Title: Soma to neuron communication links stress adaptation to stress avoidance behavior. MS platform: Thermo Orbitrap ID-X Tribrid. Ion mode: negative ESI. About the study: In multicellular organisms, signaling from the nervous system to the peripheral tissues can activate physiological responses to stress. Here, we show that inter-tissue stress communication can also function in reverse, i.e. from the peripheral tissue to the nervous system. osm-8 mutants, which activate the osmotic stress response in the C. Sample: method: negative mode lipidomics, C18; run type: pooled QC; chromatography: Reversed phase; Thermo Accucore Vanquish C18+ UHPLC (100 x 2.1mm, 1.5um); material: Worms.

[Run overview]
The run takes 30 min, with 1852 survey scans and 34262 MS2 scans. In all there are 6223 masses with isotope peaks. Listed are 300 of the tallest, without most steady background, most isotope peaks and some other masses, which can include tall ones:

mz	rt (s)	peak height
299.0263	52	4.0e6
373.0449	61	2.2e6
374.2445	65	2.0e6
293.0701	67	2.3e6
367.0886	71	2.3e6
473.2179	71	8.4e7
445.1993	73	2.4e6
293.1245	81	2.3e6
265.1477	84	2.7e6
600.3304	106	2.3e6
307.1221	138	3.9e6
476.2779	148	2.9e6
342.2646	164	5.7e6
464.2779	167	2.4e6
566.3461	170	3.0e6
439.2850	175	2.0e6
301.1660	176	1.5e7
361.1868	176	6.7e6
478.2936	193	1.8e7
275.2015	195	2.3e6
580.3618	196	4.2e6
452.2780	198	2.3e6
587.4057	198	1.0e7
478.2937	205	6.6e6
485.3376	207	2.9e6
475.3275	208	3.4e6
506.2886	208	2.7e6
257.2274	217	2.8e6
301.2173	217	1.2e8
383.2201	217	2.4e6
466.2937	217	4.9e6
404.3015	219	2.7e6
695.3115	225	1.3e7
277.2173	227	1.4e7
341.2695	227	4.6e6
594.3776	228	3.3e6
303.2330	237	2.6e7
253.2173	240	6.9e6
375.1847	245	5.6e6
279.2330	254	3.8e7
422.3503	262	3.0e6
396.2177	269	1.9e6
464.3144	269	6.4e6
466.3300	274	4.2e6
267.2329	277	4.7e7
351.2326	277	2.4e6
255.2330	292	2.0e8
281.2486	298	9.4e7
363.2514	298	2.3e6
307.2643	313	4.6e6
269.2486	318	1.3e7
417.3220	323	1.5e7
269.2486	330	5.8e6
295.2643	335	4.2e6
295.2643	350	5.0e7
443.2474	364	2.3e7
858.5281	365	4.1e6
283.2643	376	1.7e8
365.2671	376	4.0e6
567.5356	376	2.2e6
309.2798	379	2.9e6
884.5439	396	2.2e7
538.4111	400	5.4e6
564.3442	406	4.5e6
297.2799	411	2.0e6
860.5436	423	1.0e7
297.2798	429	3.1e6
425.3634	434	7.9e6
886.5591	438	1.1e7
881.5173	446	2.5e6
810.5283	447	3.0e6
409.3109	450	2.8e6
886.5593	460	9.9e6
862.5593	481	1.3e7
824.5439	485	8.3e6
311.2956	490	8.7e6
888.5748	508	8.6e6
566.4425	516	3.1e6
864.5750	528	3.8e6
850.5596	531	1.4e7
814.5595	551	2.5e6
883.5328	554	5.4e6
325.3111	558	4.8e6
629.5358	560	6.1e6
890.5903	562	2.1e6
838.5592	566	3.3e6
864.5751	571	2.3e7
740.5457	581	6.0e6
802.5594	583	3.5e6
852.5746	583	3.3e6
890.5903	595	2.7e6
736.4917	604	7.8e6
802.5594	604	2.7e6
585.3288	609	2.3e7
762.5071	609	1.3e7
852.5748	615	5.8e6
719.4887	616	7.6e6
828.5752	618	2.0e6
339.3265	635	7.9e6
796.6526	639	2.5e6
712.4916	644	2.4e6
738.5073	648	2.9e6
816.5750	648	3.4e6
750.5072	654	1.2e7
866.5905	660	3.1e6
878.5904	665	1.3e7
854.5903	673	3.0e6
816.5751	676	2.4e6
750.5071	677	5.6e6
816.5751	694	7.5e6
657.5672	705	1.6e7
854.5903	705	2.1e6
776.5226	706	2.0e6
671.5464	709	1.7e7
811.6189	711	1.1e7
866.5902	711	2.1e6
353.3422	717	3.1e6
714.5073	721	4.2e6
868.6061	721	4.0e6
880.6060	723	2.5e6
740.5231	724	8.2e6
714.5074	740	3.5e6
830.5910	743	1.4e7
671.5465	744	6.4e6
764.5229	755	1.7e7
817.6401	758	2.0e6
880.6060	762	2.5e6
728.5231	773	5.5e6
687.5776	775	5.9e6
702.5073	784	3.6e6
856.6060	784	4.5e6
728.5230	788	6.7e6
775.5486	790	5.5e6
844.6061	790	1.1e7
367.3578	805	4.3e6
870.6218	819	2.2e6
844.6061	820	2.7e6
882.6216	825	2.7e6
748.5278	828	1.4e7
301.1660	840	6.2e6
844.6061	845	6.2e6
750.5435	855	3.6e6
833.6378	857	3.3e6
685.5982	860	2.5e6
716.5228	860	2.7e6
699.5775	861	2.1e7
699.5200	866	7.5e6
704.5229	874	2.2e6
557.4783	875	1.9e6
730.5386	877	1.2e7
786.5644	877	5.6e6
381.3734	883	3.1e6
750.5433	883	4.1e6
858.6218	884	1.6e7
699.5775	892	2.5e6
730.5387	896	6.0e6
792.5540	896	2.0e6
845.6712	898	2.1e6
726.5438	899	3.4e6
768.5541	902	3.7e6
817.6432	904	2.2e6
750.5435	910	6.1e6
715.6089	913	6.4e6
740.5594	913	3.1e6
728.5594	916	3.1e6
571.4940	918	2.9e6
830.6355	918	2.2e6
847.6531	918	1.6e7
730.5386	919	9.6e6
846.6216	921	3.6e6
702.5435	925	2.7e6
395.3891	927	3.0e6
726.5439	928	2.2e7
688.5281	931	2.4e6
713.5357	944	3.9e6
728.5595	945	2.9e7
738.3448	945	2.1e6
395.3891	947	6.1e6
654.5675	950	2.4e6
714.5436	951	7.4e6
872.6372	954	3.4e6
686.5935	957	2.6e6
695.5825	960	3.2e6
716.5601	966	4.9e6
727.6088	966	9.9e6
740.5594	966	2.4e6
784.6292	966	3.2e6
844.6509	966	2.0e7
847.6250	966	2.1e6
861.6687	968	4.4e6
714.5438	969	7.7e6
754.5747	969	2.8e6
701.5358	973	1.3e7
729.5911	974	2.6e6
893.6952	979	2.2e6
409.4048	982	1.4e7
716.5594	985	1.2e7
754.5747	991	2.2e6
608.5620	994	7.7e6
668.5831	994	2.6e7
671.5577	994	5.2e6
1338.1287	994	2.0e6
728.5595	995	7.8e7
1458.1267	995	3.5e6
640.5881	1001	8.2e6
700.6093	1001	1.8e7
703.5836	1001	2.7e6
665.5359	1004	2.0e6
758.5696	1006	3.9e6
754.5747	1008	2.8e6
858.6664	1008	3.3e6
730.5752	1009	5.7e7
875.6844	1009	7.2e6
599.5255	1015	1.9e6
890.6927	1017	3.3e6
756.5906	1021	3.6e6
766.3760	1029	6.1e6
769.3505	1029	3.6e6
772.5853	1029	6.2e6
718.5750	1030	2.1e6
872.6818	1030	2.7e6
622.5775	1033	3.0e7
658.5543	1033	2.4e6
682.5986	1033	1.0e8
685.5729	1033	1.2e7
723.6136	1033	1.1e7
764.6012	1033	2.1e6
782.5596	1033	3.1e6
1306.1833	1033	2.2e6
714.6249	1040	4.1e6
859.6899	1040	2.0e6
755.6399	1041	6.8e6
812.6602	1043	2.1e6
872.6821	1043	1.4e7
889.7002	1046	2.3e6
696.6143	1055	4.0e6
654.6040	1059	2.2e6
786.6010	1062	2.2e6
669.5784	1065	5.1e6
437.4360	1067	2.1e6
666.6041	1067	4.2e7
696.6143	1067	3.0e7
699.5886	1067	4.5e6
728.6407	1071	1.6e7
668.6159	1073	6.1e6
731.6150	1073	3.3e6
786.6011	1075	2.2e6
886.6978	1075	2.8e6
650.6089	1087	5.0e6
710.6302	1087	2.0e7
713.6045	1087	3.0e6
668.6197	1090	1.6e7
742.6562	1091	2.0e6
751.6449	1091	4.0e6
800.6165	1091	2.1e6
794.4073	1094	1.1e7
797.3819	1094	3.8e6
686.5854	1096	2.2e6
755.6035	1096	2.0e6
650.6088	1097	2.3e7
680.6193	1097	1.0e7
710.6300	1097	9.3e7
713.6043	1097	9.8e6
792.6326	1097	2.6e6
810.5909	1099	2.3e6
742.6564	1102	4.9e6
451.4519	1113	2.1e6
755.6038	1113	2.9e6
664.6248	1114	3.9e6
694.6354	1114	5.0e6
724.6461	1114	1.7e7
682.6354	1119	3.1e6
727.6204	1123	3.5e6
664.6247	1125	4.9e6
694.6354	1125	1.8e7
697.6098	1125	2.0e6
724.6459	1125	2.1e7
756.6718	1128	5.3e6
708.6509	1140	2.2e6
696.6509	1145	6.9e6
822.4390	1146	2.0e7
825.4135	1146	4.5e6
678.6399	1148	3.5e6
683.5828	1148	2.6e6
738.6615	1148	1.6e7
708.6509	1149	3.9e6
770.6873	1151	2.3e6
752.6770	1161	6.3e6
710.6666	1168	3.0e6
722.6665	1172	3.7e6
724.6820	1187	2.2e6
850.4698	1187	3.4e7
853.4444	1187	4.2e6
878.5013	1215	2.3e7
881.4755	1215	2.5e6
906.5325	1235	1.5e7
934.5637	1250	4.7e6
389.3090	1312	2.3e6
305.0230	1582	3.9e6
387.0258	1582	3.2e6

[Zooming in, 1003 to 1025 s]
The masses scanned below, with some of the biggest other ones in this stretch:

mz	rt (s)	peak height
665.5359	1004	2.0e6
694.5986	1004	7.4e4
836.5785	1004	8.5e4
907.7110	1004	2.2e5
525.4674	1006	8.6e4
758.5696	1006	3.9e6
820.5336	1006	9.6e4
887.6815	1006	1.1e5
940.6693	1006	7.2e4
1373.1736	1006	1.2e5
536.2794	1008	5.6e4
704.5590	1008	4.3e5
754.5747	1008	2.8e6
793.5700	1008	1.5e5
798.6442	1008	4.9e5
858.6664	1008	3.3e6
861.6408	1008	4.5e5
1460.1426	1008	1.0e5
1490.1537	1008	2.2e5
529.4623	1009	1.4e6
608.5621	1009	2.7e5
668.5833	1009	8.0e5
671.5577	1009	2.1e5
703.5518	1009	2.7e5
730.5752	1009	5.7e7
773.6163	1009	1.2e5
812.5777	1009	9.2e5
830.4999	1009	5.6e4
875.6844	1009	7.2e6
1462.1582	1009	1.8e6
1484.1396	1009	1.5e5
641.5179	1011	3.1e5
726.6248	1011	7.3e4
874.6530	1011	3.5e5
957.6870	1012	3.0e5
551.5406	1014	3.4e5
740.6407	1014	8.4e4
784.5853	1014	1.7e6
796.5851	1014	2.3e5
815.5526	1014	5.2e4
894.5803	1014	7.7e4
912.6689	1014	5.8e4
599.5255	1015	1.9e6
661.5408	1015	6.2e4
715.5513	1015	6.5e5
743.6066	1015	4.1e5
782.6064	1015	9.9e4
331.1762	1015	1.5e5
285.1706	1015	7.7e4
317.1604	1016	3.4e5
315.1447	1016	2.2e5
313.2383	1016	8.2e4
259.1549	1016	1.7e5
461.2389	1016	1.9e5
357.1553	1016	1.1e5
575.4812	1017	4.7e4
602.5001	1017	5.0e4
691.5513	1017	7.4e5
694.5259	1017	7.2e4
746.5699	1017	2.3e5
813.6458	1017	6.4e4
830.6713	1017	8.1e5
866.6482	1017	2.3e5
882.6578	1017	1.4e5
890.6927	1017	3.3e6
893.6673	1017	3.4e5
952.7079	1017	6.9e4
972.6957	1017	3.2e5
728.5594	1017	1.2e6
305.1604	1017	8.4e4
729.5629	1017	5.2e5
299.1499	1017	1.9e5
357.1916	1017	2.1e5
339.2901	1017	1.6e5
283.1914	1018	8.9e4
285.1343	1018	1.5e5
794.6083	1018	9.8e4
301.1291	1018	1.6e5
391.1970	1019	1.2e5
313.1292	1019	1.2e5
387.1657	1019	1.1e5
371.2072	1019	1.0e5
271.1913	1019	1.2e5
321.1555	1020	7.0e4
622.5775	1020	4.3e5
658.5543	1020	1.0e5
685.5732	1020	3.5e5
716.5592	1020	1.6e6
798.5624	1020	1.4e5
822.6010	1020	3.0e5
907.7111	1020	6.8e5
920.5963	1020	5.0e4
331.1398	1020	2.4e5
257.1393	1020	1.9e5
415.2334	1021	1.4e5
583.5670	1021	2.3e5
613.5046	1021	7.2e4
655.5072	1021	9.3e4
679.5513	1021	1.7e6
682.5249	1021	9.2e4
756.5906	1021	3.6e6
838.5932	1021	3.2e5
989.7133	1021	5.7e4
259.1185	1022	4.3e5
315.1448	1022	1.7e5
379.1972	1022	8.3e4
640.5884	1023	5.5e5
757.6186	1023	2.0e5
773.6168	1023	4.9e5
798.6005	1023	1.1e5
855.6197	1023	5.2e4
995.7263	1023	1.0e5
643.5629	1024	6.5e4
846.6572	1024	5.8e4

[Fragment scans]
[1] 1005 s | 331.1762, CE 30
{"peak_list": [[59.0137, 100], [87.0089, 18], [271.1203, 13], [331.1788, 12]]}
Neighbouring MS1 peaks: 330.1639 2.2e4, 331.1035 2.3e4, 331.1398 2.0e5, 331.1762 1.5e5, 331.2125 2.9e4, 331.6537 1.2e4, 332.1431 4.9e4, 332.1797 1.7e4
Composition C16H27O7-; not identified further.
Annotated peaks: 331.1788 = C16H27O7- precursor; 87.0089 = C3H3O3-; 59.0137 = C2H3O2-

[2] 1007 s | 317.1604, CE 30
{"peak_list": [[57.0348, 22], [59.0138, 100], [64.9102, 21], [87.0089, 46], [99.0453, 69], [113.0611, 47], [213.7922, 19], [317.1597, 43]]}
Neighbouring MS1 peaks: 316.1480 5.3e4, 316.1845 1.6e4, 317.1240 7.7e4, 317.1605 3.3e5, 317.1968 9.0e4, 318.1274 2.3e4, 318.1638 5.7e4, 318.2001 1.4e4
Composition C15H25O7-; not identified further.
Annotated peaks: 317.1597 = C15H25O7- precursor; 113.0611 = C6H9O2-; 99.0453 = C5H7O2-; 87.0089 = C3H3O3-; 59.0138 = C2H3O2-; 57.0348 = C3H5O-

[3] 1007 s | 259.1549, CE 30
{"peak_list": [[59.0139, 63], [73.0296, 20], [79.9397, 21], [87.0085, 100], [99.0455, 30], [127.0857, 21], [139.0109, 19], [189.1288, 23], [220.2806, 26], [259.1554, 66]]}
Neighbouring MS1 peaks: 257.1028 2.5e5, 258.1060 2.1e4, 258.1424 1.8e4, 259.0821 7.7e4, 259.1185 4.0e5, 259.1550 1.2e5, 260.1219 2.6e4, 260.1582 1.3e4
Tentative composition C13H23O5-. The spectrum may be mixed.
Annotated peaks: 259.1554 = C13H23O5- precursor; 99.0455 = C5H7O2- (C8H16O3 lost); 87.0085 = C3H3O3- (C10H20O2 lost); 73.0296 = C3H5O2- (C10H18O3 lost); 59.0139 = C2H3O2-

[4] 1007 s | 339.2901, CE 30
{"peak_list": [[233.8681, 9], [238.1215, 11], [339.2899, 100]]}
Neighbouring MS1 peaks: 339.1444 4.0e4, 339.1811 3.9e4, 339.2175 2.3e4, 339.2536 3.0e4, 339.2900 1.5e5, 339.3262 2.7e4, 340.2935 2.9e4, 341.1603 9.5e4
Tentative composition C21H39O3-. This scan alone may not settle the call. The spectrum may be mixed.

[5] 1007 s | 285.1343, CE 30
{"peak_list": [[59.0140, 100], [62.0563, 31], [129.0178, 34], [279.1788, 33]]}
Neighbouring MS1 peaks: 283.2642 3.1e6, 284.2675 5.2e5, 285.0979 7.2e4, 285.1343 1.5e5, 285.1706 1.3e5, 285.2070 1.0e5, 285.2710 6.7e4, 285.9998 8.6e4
Tentative composition C14H21O6-. The spectrum may be mixed.
Annotated peaks: 59.0140 = C2H3O2-

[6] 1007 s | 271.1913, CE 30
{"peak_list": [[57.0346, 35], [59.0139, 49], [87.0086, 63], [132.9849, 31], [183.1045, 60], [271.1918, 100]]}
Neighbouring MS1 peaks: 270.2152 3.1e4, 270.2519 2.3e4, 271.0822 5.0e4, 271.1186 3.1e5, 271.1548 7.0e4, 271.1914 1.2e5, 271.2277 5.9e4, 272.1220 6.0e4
Composition C15H27O4-; not identified further.
Annotated peaks: 271.1918 = C15H27O4- precursor; 87.0086 = C3H3O3- (C12H24O lost); 59.0139 = C2H3O2-; 57.0346 = C3H5O-

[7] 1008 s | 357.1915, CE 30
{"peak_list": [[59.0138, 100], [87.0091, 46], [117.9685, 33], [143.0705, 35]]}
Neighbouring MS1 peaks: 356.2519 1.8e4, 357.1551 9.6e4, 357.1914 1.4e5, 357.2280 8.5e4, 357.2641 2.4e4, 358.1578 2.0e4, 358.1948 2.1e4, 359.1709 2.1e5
Composition C18H29O7-; not identified further.
Annotated peaks: 143.0705 = C7H11O3-; 87.0091 = C3H3O3-; 59.0138 = C2H3O2-

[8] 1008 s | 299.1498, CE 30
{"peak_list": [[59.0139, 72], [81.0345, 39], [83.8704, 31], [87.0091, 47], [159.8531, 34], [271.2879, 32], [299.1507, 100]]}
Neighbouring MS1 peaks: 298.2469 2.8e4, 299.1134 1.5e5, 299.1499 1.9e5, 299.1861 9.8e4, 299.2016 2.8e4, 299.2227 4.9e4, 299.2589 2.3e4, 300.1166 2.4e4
Tentative composition C15H23O6-. This scan alone may not settle the call. The spectrum may be mixed.
Annotated peaks: 299.1507 = C15H23O6- precursor; 87.0091 = C3H3O3-; 81.0345 = C5H5O-; 59.0139 = C2H3O2-

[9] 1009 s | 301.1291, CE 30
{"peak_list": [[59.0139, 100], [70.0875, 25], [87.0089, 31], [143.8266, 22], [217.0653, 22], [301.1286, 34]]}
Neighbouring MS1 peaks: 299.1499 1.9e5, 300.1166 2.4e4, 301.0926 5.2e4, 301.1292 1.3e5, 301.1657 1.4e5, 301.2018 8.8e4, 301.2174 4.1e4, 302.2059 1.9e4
Tentative composition C14H21O7-. The spectrum may be mixed.
Annotated peaks: 301.1286 = C14H21O7- precursor; 87.0089 = C3H3O3-; 59.0139 = C2H3O2-

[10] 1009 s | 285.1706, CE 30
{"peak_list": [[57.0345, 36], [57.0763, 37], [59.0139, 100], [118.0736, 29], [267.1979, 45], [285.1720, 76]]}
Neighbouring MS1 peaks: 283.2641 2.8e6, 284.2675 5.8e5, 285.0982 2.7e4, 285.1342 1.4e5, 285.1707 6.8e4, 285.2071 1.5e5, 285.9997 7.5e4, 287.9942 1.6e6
Tentative composition C15H25O5-. The spectrum may be mixed.
Annotated peaks: 285.1720 = C15H25O5- precursor; 59.0139 = C2H3O2-; 57.0345 = C3H5O-

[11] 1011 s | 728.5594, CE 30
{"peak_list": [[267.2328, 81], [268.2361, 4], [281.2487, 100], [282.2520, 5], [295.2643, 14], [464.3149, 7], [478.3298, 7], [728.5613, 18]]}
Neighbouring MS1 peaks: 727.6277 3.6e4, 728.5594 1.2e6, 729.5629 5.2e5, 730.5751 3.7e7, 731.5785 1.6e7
Composition C41H79NO7P-; not identified further.
Annotated peaks: 728.5613 = C41H79NO7P- precursor; 478.3298 = C24H49NO6P-; 464.3149 = C23H47NO6P-; 295.2643 = C19H35O2-; 281.2487 = C18H33O2-; 267.2328 = C17H31O2-

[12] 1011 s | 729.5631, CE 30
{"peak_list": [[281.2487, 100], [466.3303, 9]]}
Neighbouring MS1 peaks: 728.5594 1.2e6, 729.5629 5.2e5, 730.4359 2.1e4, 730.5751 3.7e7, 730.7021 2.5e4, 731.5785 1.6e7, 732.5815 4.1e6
Likely the lipid PE O-36:2 (C41H80NO7P, [M-H]-). What was isolated is the M+1 isotope of that ion.

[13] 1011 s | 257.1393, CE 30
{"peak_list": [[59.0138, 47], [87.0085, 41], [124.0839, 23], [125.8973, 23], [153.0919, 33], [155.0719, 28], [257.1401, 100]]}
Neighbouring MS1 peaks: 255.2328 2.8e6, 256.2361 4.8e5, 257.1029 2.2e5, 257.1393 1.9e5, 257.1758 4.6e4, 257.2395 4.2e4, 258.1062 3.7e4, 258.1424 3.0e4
Composition C13H21O5-; not identified further.
Annotated peaks: 257.1401 = C13H21O5- precursor; 155.0719 = C8H11O3- (C5H10O2 lost); 153.0919 = C9H13O2- (C4H8O3 lost); 87.0085 = C3H3O3- (C10H18O2 lost); 59.0138 = C2H3O2- (C11H18O3 lost)

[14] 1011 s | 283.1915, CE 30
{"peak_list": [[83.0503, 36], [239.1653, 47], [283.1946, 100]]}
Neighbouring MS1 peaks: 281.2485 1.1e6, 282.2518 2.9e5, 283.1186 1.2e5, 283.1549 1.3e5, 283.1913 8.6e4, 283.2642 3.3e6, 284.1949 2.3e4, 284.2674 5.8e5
Tentative composition C16H27O4-. The spectrum may be mixed.
Annotated peaks: 283.1946 = C16H27O4- precursor; 239.1653 = C14H23O3- (C2H4O lost); 83.0503 = C5H7O-

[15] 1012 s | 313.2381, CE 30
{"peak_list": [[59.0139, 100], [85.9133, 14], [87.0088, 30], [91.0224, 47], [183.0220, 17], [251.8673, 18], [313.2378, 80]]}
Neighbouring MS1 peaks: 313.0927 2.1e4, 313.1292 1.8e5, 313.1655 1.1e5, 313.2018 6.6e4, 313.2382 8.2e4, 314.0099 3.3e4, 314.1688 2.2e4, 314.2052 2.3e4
Tentative composition C18H33O4-. The spectrum may be mixed.
Annotated peaks: 313.2378 = C18H33O4- precursor; 87.0088 = C3H3O3-; 59.0139 = C2H3O2-

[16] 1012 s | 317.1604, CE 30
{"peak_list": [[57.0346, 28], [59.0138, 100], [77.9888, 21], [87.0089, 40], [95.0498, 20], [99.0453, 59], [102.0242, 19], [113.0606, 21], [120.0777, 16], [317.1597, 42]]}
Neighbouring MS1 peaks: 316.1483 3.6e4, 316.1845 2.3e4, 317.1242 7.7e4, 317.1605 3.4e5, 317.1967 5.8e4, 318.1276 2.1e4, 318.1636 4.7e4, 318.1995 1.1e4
Composition C15H25O7-; not identified further.
Annotated peaks: 317.1597 = C15H25O7- precursor; 113.0606 = C6H9O2-; 99.0453 = C5H7O2-; 95.0498 = C6H7O-; 87.0089 = C3H3O3-; 59.0138 = C2H3O2-; 57.0346 = C3H5O-

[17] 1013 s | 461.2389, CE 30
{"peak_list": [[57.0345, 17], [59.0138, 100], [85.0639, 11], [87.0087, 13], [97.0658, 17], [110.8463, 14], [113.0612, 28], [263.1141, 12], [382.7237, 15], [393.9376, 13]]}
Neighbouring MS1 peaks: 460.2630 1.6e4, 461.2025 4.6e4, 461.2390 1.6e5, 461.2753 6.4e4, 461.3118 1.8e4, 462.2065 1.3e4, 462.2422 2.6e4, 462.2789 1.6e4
Tentative composition C22H37O10-.
Annotated peaks: 263.1141 = C11H19O7- (C11H18O3 lost); 113.0612 = C6H9O2-; 97.0658 = C6H9O-; 87.0087 = C3H3O3-; 59.0138 = C2H3O2-; 57.0345 = C3H5O-

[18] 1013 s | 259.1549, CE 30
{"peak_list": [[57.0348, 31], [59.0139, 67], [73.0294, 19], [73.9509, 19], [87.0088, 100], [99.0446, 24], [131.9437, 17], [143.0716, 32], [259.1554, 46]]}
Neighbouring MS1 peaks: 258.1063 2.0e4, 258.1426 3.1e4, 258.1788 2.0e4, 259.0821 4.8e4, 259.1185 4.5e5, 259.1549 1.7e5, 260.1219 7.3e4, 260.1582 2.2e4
Composition C13H23O5-; not identified further.
Annotated peaks: 259.1554 = C13H23O5- precursor; 143.0716 = C7H11O3- (C6H12O2 lost); 99.0446 = C5H7O2- (C8H16O3 lost); 87.0088 = C3H3O3- (C10H20O2 lost); 73.0294 = C3H5O2- (C10H18O3 lost); 59.0139 = C2H3O2-; 57.0348 = C3H5O-

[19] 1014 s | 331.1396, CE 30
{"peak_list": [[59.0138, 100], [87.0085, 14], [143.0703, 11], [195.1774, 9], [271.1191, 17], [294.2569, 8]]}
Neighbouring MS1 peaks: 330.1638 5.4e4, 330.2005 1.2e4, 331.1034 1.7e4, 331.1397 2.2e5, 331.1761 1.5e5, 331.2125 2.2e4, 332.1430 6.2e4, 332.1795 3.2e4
Composition C15H23O8-; not identified further.
Annotated peaks: 271.1191 = C13H19O6- (C2H4O2 lost); 87.0085 = C3H3O3-; 59.0138 = C2H3O2-

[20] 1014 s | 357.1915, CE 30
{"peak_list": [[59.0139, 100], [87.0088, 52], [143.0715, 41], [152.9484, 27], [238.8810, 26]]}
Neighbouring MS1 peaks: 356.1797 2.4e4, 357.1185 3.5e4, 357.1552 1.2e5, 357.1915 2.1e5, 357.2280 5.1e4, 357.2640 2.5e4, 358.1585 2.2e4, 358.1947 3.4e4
Composition C18H29O7-; not identified further.
Annotated peaks: 143.0715 = C7H11O3-; 87.0088 = C3H3O3-; 59.0139 = C2H3O2-

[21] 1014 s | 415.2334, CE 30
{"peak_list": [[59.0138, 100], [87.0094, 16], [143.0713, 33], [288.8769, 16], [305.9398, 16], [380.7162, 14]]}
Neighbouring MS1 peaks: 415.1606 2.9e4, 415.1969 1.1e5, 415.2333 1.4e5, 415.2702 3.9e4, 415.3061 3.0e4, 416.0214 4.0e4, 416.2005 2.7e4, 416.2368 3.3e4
Composition C21H35O8-; not identified further.
Annotated peaks: 143.0713 = C7H11O3-; 87.0094 = C3H3O3-; 59.0138 = C2H3O2-

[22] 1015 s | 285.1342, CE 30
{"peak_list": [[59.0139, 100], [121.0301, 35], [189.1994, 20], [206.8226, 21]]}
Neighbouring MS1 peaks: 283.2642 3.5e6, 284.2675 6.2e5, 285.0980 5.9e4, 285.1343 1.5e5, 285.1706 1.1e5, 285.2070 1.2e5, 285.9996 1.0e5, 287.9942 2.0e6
Composition C14H21O6-; not identified further.
Annotated peaks: 121.0301 = C7H5O2- (C7H16O4 lost); 59.0139 = C2H3O2-

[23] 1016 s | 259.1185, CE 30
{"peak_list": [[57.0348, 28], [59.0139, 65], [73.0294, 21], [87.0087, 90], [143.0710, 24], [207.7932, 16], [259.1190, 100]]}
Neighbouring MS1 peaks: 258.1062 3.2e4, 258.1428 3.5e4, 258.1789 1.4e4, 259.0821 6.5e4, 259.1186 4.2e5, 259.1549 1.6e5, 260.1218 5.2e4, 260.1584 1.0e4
Composition C12H19O6-; not identified further.
Annotated peaks: 259.1190 = C12H19O6- precursor; 143.0710 = C7H11O3- (C5H8O3 lost); 87.0087 = C3H3O3- (C9H16O3 lost); 73.0294 = C3H5O2- (C9H14O4 lost); 59.0139 = C2H3O2-; 57.0348 = C3H5O-

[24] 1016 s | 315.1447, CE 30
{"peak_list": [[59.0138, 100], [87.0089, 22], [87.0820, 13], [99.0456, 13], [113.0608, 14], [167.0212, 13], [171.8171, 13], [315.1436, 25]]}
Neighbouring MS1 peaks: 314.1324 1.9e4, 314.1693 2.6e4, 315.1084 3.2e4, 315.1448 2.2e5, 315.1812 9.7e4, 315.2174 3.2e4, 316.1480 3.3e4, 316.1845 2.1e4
Tentative composition C15H23O7-.
Annotated peaks: 315.1436 = C15H23O7- precursor; 113.0608 = C6H9O2-; 99.0456 = C5H7O2-; 87.0820 = C5H11O-; 87.0089 = C3H3O3-; 59.0138 = C2H3O2-

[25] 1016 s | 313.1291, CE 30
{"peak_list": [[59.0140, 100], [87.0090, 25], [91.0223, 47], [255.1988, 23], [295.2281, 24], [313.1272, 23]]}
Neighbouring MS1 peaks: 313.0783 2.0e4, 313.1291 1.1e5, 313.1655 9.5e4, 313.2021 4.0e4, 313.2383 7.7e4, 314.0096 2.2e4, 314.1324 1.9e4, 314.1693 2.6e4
Composition C15H21O7-; not identified further. Another ion of the same compound would help confirm this.
Annotated peaks: 313.1272 = C15H21O7- precursor; 87.0090 = C3H3O3-; 59.0140 = C2H3O2-

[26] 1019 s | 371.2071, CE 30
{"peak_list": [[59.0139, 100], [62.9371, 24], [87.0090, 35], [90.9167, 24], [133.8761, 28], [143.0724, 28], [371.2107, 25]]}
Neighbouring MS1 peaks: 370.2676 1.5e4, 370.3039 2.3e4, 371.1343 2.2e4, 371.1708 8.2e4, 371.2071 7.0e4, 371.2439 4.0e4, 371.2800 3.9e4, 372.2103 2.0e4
Tentative composition C19H31O7-. This scan alone may not settle the call. The spectrum may be mixed.
Annotated peaks: 371.2107 = C19H31O7- precursor; 87.0090 = C3H3O3-; 59.0139 = C2H3O2-

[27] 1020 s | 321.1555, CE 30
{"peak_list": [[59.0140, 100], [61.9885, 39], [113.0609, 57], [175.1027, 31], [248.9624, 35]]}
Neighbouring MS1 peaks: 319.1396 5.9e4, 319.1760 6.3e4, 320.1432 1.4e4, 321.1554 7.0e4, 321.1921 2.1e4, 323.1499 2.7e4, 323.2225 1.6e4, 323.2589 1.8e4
Tentative composition C14H25O8-.
Annotated peaks: 113.0609 = C6H9O2-; 59.0140 = C2H3O2-

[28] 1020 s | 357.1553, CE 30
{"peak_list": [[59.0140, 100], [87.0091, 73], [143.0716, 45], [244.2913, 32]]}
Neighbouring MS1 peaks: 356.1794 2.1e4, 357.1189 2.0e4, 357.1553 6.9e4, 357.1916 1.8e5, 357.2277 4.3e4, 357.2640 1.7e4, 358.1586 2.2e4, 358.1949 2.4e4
Tentative composition C17H25O8-. The spectrum may be mixed.
Annotated peaks: 143.0716 = C7H11O3-; 87.0091 = C3H3O3-; 59.0140 = C2H3O2-

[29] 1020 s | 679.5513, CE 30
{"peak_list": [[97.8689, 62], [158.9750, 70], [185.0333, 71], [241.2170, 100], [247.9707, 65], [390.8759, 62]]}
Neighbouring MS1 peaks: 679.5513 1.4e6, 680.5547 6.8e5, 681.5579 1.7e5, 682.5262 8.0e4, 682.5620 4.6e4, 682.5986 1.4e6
Tentative composition C41H75O7-.

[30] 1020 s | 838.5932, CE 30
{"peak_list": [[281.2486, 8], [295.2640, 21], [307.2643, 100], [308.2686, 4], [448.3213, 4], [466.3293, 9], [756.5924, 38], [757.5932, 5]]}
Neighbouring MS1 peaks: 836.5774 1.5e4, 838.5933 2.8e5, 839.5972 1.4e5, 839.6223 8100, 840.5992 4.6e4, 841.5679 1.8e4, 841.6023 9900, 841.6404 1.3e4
A weak lead: PC O-38:5, C46H84NO7P, [M+HCOO]-.
Annotated peaks: 756.5924 = C43H83NO7P- (C4H2O2 lost); 466.3293 = C23H49NO6P-; 448.3213 = C30H42NO2-; 307.2643 = C20H35O2-; 295.2640 = C19H35O2-; 281.2486 = C18H33O2-

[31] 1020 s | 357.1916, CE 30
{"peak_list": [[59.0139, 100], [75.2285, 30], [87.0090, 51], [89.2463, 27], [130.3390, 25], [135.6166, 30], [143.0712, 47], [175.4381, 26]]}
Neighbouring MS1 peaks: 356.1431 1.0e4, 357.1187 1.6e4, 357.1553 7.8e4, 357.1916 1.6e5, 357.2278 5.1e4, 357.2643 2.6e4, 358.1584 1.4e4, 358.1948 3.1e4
Composition C18H29O7-; not identified further. The spectrum may be mixed.
Annotated peaks: 143.0712 = C7H11O3-; 87.0090 = C3H3O3-; 59.0139 = C2H3O2-

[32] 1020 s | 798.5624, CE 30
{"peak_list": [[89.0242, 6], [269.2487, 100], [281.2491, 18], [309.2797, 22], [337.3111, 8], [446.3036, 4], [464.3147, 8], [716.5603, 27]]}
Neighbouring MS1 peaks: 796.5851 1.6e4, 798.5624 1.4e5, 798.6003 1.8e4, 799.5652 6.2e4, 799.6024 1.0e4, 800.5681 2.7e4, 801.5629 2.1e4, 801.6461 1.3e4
A weak lead: PE O-36:1, C41H82NO7P, [M-H+HCOONa]-. Another ion of the same compound would help confirm this.
Annotated peaks: 716.5603 = C40H79NO7P- (C2H3NaO2 lost); 464.3147 = C23H47NO6P-; 446.3036 = C23H45NO5P-; 337.3111 = C22H41O2-; 309.2797 = C20H37O2-; 281.2491 = C18H33O2-; 269.2487 = C17H33O2-; 89.0242 = C3H5O3-

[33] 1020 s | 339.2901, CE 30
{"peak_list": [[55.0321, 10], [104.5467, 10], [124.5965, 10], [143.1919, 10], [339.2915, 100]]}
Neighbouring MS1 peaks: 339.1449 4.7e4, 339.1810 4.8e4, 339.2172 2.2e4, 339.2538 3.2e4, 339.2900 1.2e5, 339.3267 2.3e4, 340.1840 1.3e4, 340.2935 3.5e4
Tentative composition C21H39O3-. This scan alone may not settle the call. The spectrum may be mixed.

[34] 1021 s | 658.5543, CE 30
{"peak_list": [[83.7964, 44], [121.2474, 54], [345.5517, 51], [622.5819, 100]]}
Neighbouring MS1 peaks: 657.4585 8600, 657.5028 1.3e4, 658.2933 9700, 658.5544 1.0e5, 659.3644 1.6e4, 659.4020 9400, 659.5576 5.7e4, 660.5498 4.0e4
Composition C39H77ClNO4-; not identified further. Another ion of the same compound would help confirm this. Much of the strong signal is not assigned to this ion.

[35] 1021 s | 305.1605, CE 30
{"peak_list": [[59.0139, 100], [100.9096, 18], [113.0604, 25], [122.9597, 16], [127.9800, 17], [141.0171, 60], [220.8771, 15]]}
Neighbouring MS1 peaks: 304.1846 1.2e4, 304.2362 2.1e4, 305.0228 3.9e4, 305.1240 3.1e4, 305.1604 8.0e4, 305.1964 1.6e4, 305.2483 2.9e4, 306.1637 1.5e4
Tentative composition C14H25O7-. This scan alone may not settle the call. The spectrum may be mixed.

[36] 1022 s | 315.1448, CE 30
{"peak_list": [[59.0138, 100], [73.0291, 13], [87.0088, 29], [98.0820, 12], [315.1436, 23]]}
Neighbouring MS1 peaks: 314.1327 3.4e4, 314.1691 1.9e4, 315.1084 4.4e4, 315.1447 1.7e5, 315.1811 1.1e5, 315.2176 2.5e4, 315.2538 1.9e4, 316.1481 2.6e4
Tentative composition C15H23O7-. The spectrum may be mixed.
Annotated peaks: 315.1436 = C15H23O7- precursor; 87.0088 = C3H3O3-; 73.0291 = C3H5O2-; 59.0138 = C2H3O2-

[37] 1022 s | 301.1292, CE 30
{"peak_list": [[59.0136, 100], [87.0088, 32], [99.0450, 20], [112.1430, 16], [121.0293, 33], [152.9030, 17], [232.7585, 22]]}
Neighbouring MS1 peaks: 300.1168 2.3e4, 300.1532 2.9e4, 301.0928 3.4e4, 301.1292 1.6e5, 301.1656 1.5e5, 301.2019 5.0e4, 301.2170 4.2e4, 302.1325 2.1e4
Tentative composition C14H21O7-. The spectrum may be mixed.
Annotated peaks: 121.0293 = C7H5O2- (C7H16O5 lost); 99.0450 = C5H7O2-; 87.0088 = C3H3O3-; 59.0136 = C2H3O2-

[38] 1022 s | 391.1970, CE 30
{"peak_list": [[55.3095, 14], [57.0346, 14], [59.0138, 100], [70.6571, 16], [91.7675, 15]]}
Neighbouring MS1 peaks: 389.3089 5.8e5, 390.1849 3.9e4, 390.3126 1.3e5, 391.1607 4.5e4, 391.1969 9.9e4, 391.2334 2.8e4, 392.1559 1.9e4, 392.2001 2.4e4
Composition C18H31O9-; not identified further. This scan alone may not settle the call. The spectrum may be mixed.
Annotated peaks: 59.0138 = C2H3O2-; 57.0346 = C3H5O-

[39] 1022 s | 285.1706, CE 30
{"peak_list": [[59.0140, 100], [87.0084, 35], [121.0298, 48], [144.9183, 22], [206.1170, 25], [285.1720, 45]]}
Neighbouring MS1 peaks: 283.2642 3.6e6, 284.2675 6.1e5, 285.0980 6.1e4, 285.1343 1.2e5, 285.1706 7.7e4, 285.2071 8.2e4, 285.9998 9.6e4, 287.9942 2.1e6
Tentative composition C15H25O5-. The spectrum may be mixed.
Annotated peaks: 285.1720 = C15H25O5- precursor; 121.0298 = C7H5O2-; 87.0084 = C3H3O3- (C12H22O2 lost); 59.0140 = C2H3O2-

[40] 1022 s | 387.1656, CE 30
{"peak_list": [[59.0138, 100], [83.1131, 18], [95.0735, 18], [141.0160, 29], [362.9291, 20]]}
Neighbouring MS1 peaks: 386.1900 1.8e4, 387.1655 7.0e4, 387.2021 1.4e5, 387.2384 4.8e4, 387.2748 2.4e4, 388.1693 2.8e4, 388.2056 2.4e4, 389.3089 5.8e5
Tentative composition C18H27O9-. The spectrum may be mixed.
Annotated peaks: 59.0138 = C2H3O2-

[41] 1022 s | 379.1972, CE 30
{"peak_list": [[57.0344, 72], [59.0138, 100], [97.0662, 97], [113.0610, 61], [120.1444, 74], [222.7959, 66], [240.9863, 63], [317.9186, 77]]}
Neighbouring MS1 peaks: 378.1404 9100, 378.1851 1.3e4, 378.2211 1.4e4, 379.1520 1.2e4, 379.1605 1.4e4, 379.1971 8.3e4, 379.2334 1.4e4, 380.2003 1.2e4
Composition C17H31O9-; not identified further. This scan alone may not settle the call.
Annotated peaks: 113.0610 = C6H9O2-; 97.0662 = C6H9O-; 59.0138 = C2H3O2-; 57.0344 = C3H5O-

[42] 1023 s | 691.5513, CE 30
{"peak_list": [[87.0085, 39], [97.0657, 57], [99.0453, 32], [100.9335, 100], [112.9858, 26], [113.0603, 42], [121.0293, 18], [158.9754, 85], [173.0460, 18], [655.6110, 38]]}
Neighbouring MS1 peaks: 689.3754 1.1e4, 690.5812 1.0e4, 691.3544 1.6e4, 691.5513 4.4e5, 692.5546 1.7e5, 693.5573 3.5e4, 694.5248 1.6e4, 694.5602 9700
Not annotated.

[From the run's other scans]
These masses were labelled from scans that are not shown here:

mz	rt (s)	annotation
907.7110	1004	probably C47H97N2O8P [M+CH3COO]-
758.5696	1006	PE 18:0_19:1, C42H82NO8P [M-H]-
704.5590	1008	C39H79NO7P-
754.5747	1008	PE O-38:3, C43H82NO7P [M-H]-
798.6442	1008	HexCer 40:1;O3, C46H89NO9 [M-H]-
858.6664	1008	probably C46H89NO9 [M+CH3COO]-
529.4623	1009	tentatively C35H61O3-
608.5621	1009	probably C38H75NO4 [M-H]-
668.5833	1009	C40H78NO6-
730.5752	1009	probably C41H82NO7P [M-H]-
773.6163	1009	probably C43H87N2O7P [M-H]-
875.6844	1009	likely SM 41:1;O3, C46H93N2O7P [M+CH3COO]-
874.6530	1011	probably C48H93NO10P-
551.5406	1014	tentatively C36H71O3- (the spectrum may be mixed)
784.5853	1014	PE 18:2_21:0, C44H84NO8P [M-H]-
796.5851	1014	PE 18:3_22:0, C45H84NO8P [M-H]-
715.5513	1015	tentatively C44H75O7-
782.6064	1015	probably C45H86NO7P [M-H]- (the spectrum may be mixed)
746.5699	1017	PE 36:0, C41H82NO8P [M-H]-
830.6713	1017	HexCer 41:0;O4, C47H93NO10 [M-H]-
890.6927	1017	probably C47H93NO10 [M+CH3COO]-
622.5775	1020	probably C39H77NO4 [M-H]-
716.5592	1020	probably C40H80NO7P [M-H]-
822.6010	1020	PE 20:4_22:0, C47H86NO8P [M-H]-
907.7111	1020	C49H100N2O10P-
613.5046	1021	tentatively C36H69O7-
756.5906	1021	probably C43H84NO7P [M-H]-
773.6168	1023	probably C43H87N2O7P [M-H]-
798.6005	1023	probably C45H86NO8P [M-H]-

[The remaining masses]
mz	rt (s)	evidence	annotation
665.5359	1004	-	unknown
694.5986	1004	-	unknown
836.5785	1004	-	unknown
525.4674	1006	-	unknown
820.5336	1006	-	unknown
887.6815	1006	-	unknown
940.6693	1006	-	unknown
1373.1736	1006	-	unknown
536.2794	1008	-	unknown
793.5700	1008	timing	probably [M+NO3]- of the molecule that gives 730.5752 (C41H82NO7P)
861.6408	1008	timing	probably [M+NO3]- of the molecule that gives 798.6442 (HexCer 40:1;O3)
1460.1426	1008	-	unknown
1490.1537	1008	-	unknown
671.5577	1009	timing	probably [M+NO3]- of the molecule that gives 608.5621 (C38H75NO4)
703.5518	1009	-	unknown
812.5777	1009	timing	probably [M-H+CH3COONa]- of the molecule that gives 730.5752 (C41H82NO7P)
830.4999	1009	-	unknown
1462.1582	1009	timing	probably [2M-H]- of the molecule that gives 730.5752 (C41H82NO7P)
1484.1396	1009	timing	probably [2M+Na-2H]- of the molecule that gives 730.5752 (C41H82NO7P)
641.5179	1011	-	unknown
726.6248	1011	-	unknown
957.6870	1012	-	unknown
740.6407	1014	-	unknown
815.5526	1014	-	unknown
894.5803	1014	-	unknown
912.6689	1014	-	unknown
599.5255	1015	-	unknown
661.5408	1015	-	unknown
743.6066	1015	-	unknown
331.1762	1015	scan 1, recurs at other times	C16H27O7- (perhaps background, or a peak's tail)
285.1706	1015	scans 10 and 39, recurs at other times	tentatively C15H25O5- (the spectrum may be mixed) (perhaps background, or a peak's tail)
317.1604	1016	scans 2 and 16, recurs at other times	C15H25O7- (perhaps background, or a peak's tail)
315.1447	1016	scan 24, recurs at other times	tentatively C15H23O7- (perhaps background, or a peak's tail)
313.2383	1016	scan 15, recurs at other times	tentatively C18H33O4- (the spectrum may be mixed) (perhaps background, or a peak's tail)
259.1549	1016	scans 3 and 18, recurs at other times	tentatively C13H23O5- (the spectrum may be mixed) (perhaps background, or a peak's tail)
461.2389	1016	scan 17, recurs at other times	tentatively C22H37O10- (perhaps background, or a peak's tail)
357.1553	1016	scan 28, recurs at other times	tentatively C17H25O8- (the spectrum may be mixed) (perhaps background, or a peak's tail)
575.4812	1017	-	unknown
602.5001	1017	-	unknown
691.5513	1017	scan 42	unknown
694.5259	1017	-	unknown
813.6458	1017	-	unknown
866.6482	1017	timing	probably [M+Cl]- of the molecule that gives 830.6713 (HexCer 41:0;O4)
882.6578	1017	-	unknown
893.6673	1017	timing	probably [M+NO3]- of the molecule that gives 830.6713 (HexCer 41:0;O4)
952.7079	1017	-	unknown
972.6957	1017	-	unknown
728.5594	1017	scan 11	C41H79NO7P-
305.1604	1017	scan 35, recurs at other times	tentatively C14H25O7- (the spectrum may be mixed) (perhaps background, or a peak's tail)
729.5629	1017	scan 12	perhaps an isotope peak of C41H79NO7P-
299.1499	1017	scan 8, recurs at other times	tentatively C15H23O6- (the spectrum may be mixed) (perhaps background, or a peak's tail)
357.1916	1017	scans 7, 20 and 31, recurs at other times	C18H29O7- (perhaps background, or a peak's tail)
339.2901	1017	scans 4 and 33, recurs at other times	tentatively C21H39O3- (the spectrum may be mixed) (perhaps background, or a peak's tail)
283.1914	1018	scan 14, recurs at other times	tentatively C16H27O4- (the spectrum may be mixed) (perhaps background, or a peak's tail)
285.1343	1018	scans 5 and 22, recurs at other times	tentatively C14H21O6- (the spectrum may be mixed) (perhaps background, or a peak's tail)
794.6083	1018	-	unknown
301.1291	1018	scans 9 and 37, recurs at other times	tentatively C14H21O7- (the spectrum may be mixed) (perhaps background, or a peak's tail)
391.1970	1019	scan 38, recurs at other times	probably C18H31O9- (the spectrum may be mixed) (perhaps background, or a peak's tail)
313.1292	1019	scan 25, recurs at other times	probably C15H21O7- (perhaps background, or a peak's tail)
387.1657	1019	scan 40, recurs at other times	tentatively C18H27O9- (the spectrum may be mixed) (perhaps background, or a peak's tail)
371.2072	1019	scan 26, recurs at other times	tentatively C19H31O7- (the spectrum may be mixed) (perhaps background, or a peak's tail)
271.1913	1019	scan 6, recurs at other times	C15H27O4- (perhaps background, or a peak's tail)
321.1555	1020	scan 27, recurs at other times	tentatively C14H25O8- (perhaps background, or a peak's tail)
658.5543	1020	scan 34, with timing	probably [M+Cl]- of the molecule that gives 622.5775 (C39H77NO4)
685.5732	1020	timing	probably [M+NO3]- of the molecule that gives 622.5775 (C39H77NO4)
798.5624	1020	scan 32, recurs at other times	tentatively PE O-36:1, C41H82NO7P [M-H+HCOONa]- (perhaps background, or a peak's tail)
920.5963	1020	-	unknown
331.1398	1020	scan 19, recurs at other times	C15H23O8- (perhaps background, or a peak's tail)
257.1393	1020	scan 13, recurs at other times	C13H21O5- (perhaps background, or a peak's tail)
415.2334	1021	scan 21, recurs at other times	C21H35O8- (perhaps background, or a peak's tail)
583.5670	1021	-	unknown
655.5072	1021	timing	probably [M+Cl]- of the molecule that gives 679.5513 (tentatively C39H72O5)
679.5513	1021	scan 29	tentatively C41H75O7-, which with 655.5072 and 682.5249 fits [M+CH3COO]- of C39H72O5
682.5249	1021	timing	probably [M+NO3]- of the molecule that gives 679.5513 (tentatively C39H72O5)
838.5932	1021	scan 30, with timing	tentatively PC O-38:5, C46H84NO7P [M+HCOO]-, though it may just be [M-H+CH3COONa]- of the molecule that gives 756.5906 (C43H84NO7P)
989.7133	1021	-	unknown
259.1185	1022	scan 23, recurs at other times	C12H19O6- (perhaps background, or a peak's tail)
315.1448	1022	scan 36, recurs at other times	tentatively C15H23O7- (the spectrum may be mixed) (perhaps background, or a peak's tail)
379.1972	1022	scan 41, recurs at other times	probably C17H31O9- (perhaps background, or a peak's tail)
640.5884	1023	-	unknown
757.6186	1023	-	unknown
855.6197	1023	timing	probably [M-H+CH3COONa]- of the molecule that gives 773.6168 (C43H87N2O7P)
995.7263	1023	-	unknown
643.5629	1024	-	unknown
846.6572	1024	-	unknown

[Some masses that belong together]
- At 1008 s, 2 masses probably come from one molecule, HexCer 40:1;O3 (C46H89NO9): 798.6442 [M-H]- and 861.6408 [M+NO3]-.
- At 1009 s, 5 masses probably come from one molecule, C41H82NO7P: 730.5752 [M-H]-, 793.5700 [M+NO3]-, 812.5777 [M-H+CH3COONa]-, 1462.1582 [2M-H]- and 1484.1396 [2M+Na-2H]-.
- At 1009 s, 2 masses probably come from one molecule, C38H75NO4: 608.5621 [M-H]- and 671.5577 [M+NO3]-.
- At 1017 s, 3 masses probably come from one molecule, HexCer 41:0;O4 (C47H93NO10): 830.6713 [M-H]-, 866.6482 [M+Cl]- and 893.6673 [M+NO3]-.
- At 1020 s, 3 masses probably come from one molecule, C39H77NO4: 622.5775 [M-H]-, 658.5543 [M+Cl]- and 685.5732 [M+NO3]-.
- At 1021 s, 3 masses probably come from one molecule, C39H72O5: 679.5513 [M+CH3COO]-, 655.5072 [M+Cl]- and 682.5249 [M+NO3]-.
- At 1023 s, 2 masses probably come from one molecule, C43H87N2O7P: 773.6168 [M-H]- and 855.6197 [M-H+CH3COONa]-.